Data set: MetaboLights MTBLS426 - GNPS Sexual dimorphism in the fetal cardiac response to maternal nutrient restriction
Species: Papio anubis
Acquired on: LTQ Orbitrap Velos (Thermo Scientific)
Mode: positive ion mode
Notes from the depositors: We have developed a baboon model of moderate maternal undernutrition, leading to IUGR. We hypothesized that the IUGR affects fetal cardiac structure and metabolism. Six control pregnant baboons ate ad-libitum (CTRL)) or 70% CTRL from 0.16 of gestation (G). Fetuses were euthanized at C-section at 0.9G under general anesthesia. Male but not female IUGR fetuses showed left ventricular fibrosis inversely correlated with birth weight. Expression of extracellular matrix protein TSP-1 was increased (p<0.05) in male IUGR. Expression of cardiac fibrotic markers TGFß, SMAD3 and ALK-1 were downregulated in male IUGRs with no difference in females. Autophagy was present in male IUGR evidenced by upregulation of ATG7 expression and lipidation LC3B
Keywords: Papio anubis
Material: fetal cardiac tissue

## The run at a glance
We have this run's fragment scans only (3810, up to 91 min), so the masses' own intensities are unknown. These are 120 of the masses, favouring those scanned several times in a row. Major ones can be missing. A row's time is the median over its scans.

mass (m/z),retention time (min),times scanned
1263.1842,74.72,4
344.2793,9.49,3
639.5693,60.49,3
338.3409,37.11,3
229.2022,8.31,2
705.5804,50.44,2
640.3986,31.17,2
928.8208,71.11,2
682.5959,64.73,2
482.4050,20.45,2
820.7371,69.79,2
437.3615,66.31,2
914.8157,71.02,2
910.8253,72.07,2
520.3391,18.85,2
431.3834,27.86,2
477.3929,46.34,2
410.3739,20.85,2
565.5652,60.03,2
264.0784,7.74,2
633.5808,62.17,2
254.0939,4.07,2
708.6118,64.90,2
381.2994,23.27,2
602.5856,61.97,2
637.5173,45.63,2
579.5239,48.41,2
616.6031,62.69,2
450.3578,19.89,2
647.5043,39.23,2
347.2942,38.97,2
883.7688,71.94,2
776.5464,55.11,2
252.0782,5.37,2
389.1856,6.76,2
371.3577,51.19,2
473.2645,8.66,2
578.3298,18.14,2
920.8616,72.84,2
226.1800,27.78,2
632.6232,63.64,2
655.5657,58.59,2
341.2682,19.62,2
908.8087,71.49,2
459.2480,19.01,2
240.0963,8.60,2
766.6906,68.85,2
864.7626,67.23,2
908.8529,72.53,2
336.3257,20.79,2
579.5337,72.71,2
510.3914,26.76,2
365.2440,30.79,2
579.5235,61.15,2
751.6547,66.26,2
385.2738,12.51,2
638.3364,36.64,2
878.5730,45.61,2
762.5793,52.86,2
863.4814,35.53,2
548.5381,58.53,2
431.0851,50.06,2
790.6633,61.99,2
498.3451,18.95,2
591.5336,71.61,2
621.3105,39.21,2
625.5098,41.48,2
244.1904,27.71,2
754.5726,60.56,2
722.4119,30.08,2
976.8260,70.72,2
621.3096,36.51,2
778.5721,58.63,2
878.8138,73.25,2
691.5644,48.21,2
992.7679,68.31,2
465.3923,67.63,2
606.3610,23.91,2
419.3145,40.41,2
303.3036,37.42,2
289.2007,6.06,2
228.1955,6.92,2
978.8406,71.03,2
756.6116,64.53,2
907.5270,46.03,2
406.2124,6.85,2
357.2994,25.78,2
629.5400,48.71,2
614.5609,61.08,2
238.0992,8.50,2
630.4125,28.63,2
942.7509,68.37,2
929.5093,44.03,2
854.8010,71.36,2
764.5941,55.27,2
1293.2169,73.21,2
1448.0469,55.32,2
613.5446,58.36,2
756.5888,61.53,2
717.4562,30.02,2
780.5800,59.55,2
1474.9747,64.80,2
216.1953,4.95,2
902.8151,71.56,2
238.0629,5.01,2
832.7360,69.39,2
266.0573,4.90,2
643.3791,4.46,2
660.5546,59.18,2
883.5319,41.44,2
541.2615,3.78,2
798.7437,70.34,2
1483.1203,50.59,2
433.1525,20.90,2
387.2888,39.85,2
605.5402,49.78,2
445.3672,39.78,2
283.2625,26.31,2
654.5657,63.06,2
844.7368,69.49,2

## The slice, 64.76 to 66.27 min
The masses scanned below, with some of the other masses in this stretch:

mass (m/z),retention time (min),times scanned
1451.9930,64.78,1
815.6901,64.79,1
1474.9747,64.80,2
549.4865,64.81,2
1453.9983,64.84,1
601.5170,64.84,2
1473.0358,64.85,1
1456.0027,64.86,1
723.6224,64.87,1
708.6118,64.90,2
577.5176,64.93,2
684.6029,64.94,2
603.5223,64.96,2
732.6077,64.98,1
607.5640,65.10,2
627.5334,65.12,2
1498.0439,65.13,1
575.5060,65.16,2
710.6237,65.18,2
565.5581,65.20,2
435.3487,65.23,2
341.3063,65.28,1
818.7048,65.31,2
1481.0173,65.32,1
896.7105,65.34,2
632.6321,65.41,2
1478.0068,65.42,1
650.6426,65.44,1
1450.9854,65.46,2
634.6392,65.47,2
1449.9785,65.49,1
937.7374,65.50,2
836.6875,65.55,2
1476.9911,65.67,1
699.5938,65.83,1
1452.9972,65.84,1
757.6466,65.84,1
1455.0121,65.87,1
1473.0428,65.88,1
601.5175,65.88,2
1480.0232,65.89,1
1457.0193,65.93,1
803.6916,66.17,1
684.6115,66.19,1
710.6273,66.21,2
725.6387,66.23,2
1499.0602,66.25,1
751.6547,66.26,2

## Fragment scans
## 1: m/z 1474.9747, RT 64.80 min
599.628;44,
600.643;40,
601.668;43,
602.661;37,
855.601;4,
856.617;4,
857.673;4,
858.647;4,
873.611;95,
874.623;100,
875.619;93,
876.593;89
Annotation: Tentative composition C81H144NaO17P2+. What was isolated is the M+1 isotope of that ion.

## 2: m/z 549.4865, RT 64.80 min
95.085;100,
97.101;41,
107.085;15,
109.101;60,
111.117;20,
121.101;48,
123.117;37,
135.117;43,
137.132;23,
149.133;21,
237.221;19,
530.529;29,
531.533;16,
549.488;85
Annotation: C35H65O4+; most likely C35H66O5 as [M+H-H2O]+. No structure assigned. Confidence 0.90. Likely class: Glycerolipids.
Peak assignments:
  m/z 95.085 C7H11+
  m/z 97.101 C7H13+
  m/z 107.085 C8H11+
  m/z 109.101 C8H13+
  m/z 111.117 C8H15+
  m/z 121.101 C9H13+
  m/z 123.117 C9H15+
  m/z 135.117 C10H15+
  m/z 137.132 C10H17+
  m/z 149.133 C11H17+
  m/z 237.221 C16H29O+
  m/z 549.488 C35H65O4+ (precursor)

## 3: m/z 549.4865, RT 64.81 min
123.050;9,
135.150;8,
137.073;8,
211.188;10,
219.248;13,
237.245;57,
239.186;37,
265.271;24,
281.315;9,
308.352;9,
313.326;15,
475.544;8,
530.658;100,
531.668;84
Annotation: The ion is C35H65O4+. A better scan would help confirm this. Some main peaks are unassigned, so the spectrum may be mixed.

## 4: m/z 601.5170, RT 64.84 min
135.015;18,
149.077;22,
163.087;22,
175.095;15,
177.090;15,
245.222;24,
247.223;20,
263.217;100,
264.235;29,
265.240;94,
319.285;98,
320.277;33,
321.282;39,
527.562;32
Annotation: Tentative composition C39H69O4+. A better scan would help confirm this. Some main peaks are unassigned, so the spectrum may be mixed.

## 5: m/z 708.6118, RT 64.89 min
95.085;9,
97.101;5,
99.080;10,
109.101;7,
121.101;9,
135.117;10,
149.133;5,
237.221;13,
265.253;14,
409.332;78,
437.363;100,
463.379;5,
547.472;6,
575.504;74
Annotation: Level 3: TG 40:2 | C43H78O6 | [M+NH4]+.
Peak assignments:
  m/z 95.085 C7H11+
  m/z 97.101 C7H13+
  m/z 99.080 C6H11O+
  m/z 109.101 C8H13+
  m/z 121.101 C9H13+
  m/z 135.117 C10H15+
  m/z 149.133 C11H17+
  m/z 237.221 C16H29O+
  m/z 265.253 C18H33O+
  m/z 409.332 C25H45O4+
  m/z 437.363 C27H49O4+
  m/z 463.379 C29H51O4+
  m/z 547.472 C35H63O4+ (loss of C8H19NO2)
  m/z 575.504 C37H67O4+ (loss of C6H15NO2)

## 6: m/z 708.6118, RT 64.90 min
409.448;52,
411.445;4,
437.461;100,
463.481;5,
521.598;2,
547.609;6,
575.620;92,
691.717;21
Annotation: The ion is C43H82NO6+. A better scan would help confirm this.

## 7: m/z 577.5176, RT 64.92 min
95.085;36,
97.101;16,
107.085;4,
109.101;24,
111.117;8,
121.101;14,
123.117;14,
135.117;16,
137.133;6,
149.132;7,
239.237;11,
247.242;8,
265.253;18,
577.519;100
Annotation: The ion is C37H69O4+. Confidence 1.00. Likely class: Glycerolipids.
Peak assignments:
  m/z 95.085 C7H11+
  m/z 97.101 C7H13+
  m/z 107.085 C8H11+
  m/z 109.101 C8H13+
  m/z 111.117 C8H15+
  m/z 121.101 C9H13+
  m/z 123.117 C9H15+
  m/z 135.117 C10H15+
  m/z 137.133 C10H17+
  m/z 149.132 C11H17+
  m/z 239.237 C16H31O+
  m/z 247.242 C18H31+
  m/z 265.253 C18H33O+
  m/z 577.519 C37H69O4+ (precursor)

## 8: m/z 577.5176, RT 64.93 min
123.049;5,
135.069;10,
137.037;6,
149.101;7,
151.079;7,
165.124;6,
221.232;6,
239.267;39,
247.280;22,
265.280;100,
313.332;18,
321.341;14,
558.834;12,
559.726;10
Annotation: The ion is C37H69O4+. A better scan would help confirm this. Some main peaks are unassigned, so the spectrum may be mixed.

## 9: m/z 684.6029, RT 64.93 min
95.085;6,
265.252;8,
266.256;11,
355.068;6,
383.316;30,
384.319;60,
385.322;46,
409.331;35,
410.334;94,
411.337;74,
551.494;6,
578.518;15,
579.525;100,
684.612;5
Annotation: Tentative composition C41H80NO6+. What was isolated is the M+2 isotope of that ion.

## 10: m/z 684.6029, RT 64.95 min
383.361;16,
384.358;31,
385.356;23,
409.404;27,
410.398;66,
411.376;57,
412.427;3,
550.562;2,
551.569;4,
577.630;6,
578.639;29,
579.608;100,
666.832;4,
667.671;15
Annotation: Tentative composition C41H80NO6+. What was isolated is the M+2 isotope of that ion. Confidence 0.77.

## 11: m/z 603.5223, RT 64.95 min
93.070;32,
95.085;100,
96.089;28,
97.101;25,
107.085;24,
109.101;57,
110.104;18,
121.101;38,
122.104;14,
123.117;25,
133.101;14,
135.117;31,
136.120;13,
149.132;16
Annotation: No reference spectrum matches. Formula candidates: C41H67N2O+, score 0.36. Fragments with one fitting formula: 149.132 C11H17+, 135.117 C10H15+, 133.101 C10H13+, 123.117 C9H15+, 121.101 C9H13+, 109.101 C8H13+, 107.085 C8H11+, 97.101 C7H13+, 95.085 C7H11+, 93.070 C7H9+.

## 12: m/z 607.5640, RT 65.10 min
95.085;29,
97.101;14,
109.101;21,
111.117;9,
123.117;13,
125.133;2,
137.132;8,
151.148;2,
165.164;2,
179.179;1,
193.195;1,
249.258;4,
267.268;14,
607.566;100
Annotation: The ion is C39H75O4+. Confidence 1.00. Likely class: Glycerolipids.
Peak assignments:
  m/z 95.085 C7H11+
  m/z 97.101 C7H13+
  m/z 109.101 C8H13+
  m/z 111.117 C8H15+
  m/z 123.117 C9H15+
  m/z 125.133 C9H17+
  m/z 137.132 C10H17+
  m/z 151.148 C11H19+
  m/z 165.164 C12H21+
  m/z 249.258 C18H33+
  m/z 267.268 C18H35O+
  m/z 607.566 C39H75O4+ (precursor)

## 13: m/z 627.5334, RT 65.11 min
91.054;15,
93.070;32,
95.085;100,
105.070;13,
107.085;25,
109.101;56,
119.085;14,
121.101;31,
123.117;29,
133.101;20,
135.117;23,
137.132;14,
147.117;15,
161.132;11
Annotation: C41H71O4+; most likely C41H72O5 as [M+H-H2O]+. No structure assigned. Confidence 0.96. Likely class: Glycerolipids.
Peak assignments:
  m/z 91.054 C7H7+
  m/z 93.070 C7H9+
  m/z 95.085 C7H11+
  m/z 105.070 C8H9+
  m/z 107.085 C8H11+
  m/z 109.101 C8H13+
  m/z 119.085 C9H11+
  m/z 121.101 C9H13+
  m/z 123.117 C9H15+
  m/z 133.101 C10H13+
  m/z 135.117 C10H15+
  m/z 137.132 C10H17+
  m/z 147.117 C11H15+
  m/z 161.132 C12H17+

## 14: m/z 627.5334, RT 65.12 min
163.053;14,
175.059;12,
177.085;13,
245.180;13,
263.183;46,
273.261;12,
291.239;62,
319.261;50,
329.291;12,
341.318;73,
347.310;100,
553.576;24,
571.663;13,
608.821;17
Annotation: The ion is C41H71O4+. A better scan would help confirm this. Some main peaks are unassigned, so the spectrum may be mixed.

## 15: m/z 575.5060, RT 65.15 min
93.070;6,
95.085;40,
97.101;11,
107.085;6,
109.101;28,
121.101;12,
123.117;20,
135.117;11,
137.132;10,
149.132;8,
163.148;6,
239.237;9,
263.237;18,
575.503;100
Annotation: C37H67O4+; most likely C37H68O5 as [M+H-H2O]+. No structure assigned. Confidence 0.95. Likely class: Glycerolipids.
Peak assignments:
  m/z 93.070 C7H9+
  m/z 95.085 C7H11+
  m/z 97.101 C7H13+
  m/z 107.085 C8H11+
  m/z 109.101 C8H13+
  m/z 121.101 C9H13+
  m/z 123.117 C9H15+
  m/z 135.117 C10H15+
  m/z 137.132 C10H17+
  m/z 149.132 C11H17+
  m/z 163.148 C12H19+
  m/z 239.237 C16H31O+
  m/z 263.237 C18H31O+
  m/z 575.503 C37H67O4+ (precursor)

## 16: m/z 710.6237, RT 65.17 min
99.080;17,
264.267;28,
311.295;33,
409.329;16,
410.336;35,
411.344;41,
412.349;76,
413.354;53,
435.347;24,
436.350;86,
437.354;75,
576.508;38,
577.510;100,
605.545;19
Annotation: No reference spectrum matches. Formula: undetermined.

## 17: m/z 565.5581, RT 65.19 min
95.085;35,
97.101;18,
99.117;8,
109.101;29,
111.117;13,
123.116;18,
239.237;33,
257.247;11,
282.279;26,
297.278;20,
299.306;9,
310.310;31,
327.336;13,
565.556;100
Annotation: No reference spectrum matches. Formula: undetermined. Fragments with one fitting formula: 123.116 C9H15+, 111.117 C8H15+, 109.101 C8H13+, 99.117 C7H15+, 97.101 C7H13+, 95.085 C7H11+.

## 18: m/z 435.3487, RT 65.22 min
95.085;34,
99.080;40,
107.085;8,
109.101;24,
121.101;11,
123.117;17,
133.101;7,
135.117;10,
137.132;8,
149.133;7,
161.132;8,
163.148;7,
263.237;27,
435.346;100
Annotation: C27H47O4+; most likely C27H48O5 as [M+H-H2O]+. No structure assigned. Confidence 0.89.
Peak assignments:
  m/z 95.085 C7H11+
  m/z 99.080 C6H11O+
  m/z 107.085 C8H11+
  m/z 109.101 C8H13+
  m/z 121.101 C9H13+
  m/z 123.117 C9H15+
  m/z 133.101 C10H13+
  m/z 135.117 C10H15+
  m/z 137.132 C10H17+
  m/z 149.133 C11H17+
  m/z 161.132 C12H17+
  m/z 163.148 C12H19+
  m/z 263.237 C18H31O+ (loss of C9H16O3)
  m/z 435.346 C27H47O4+ (precursor)

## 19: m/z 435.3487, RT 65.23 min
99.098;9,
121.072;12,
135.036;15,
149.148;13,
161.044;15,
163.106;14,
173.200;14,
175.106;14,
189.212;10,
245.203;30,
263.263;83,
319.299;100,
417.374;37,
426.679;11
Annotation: The ion is C27H47O4+. A better scan would help confirm this. Some main peaks are unassigned, so the spectrum may be mixed.

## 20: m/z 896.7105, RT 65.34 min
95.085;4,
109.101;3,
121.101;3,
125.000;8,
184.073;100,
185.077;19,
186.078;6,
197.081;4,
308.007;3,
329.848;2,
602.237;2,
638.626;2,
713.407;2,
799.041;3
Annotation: phosphatidylcholine; PC 44:3; C52H98NO8P; [M+H]+.
Peak assignments:
  m/z 95.085 C7H11+
  m/z 125.000 C2H6O4P+
  m/z 184.073 C5H15NO4P+
  m/z 197.081 C10H13O4+

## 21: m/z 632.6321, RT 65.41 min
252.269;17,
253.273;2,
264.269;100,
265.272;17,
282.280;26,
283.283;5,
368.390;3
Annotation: Cer 18:1;O2/24:0, C42H83NO3, [M+H-H2O]+; ceramide by its class-specific fragments. Double-bond positions are not determined.
Peak assignments:
  m/z 252.269 C17H34N+
  m/z 264.269 C18H34N+
  m/z 282.280 C18H36NO+

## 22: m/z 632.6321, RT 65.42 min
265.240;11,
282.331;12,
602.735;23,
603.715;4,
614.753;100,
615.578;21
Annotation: The ion is C42H82NO2+. A better scan would help confirm this. Some main peaks are unassigned, so the spectrum may be mixed.

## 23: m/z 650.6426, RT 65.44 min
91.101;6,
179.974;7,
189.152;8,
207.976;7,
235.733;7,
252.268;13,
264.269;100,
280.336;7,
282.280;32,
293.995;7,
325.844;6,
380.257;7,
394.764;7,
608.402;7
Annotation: [M+H]+ of Cer 18:1;O2/24:0, C42H83NO3 (rule-based lipid annotation). Double-bond positions are not determined.
Peak assignments:
  m/z 252.268 C17H34N+
  m/z 264.269 C18H34N+
  m/z 282.280 C18H36NO+

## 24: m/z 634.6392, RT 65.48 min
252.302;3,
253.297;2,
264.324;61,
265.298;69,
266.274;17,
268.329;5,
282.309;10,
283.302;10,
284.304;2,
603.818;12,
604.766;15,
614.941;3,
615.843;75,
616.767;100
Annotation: Tentative composition C42H82NO2+. What was isolated is the M+2 isotope of that ion.

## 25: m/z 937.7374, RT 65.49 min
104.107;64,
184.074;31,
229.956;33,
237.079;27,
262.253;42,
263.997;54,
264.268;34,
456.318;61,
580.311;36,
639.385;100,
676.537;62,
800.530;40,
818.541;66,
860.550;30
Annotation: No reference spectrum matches. Formula: undetermined. Fragments with one fitting formula: 104.107 C5H14NO+.

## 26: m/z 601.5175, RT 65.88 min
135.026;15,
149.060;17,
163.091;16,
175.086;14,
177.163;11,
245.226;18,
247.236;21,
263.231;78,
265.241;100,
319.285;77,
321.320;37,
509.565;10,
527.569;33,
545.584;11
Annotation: Tentative composition C39H69O4+. Some main peaks are unassigned, so the spectrum may be mixed.

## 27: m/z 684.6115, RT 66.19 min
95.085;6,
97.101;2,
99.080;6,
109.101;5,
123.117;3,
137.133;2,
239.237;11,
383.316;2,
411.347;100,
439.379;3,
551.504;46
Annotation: triacylglycerol; TG 38:0; C41H78O6; [M+NH4]+. Only the total of carbons and double bonds is known.
Peak assignments:
  m/z 95.085 C7H11+
  m/z 99.080 C6H11O+
  m/z 109.101 C8H13+
  m/z 239.237 C16H31O+
  m/z 411.347 C25H47O4+
  m/z 551.504 C35H67O4+ (loss of C6H15NO2)

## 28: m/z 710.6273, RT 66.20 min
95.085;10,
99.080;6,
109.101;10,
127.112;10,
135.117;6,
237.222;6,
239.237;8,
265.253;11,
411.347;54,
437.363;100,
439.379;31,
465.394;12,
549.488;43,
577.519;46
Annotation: Lipid: TG 40:1 (C43H80O6, [M+NH4]+).
Peak assignments:
  m/z 95.085 C7H11+
  m/z 99.080 C6H11O+
  m/z 109.101 C8H13+
  m/z 127.112 C8H15O+
  m/z 135.117 C10H15+
  m/z 237.222 C16H29O+
  m/z 239.237 C16H31O+
  m/z 265.253 C18H33O+
  m/z 411.347 C25H47O4+
  m/z 437.363 C27H49O4+
  m/z 439.379 C27H51O4+
  m/z 465.394 C29H53O4+
  m/z 549.488 C35H65O4+ (loss of C8H19NO2)
  m/z 577.519 C37H69O4+ (loss of C6H15NO2)

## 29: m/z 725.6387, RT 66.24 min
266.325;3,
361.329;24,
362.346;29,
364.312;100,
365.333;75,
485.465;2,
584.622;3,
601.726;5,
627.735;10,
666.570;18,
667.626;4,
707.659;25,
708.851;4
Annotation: The ion is C43H85N2O6+. Another ion of the same compound would help confirm this. Confidence 0.93.
Peak assignments:
  m/z 361.329 C21H45O4+
  m/z 364.312 C27H40+•
  m/z 666.570 C40H76NO6+ (loss of C3H9N)
  m/z 667.626 C42H83O5+ (loss of CH2N2O)

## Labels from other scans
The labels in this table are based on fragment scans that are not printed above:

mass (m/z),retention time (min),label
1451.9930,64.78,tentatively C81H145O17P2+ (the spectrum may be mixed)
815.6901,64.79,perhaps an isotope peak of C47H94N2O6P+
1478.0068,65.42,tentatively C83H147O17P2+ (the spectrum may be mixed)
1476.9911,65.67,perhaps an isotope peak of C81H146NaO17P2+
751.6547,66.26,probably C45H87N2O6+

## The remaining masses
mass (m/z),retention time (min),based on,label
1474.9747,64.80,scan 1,perhaps an isotope peak of C81H144NaO17P2+
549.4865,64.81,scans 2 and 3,probably C35H66O5 [M+H-H2O]+
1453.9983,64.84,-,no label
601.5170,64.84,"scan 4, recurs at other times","tentatively C39H69O4+ (the spectrum may be mixed) (perhaps background, or a peak's tail)"
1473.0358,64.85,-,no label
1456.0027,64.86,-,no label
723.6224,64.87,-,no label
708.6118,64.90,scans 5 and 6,"TG 40:2, C43H78O6 [M+NH4]+"
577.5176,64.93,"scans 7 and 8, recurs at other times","C37H69O4+ (perhaps background, or a peak's tail)"
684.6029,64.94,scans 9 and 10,perhaps an isotope peak of C41H80NO6+
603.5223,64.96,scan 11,no label
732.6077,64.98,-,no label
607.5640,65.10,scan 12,C39H75O4+
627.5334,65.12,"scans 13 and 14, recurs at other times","probably C41H72O5 [M+H-H2O]+ (perhaps background, or a peak's tail)"
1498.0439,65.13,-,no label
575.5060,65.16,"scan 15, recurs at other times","probably C37H68O5 [M+H-H2O]+ (perhaps background, or a peak's tail)"
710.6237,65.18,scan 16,no label
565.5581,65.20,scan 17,no label
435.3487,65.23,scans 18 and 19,probably C27H48O5 [M+H-H2O]+
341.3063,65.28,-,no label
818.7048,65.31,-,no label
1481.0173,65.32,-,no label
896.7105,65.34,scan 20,"PC 44:3, C52H98NO8P [M+H]+"
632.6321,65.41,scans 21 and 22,"Cer 18:1;O2/24:0, C42H83NO3 [M+H-H2O]+"
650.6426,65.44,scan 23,"Cer 18:1;O2/24:0, C42H83NO3 [M+H]+"
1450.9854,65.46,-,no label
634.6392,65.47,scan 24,perhaps an isotope peak of C42H82NO2+
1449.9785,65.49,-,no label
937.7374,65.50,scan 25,no label
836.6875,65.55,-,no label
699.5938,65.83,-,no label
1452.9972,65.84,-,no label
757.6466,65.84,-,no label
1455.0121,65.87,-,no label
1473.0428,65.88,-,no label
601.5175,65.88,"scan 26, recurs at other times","tentatively C39H69O4+ (the spectrum may be mixed) (perhaps background, or a peak's tail)"
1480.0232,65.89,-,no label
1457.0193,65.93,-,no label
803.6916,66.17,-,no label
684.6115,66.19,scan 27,"TG 38:0, C41H78O6 [M+NH4]+"
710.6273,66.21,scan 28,"TG 40:1, C43H80O6 [M+NH4]+"
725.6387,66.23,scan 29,probably C43H85N2O6+
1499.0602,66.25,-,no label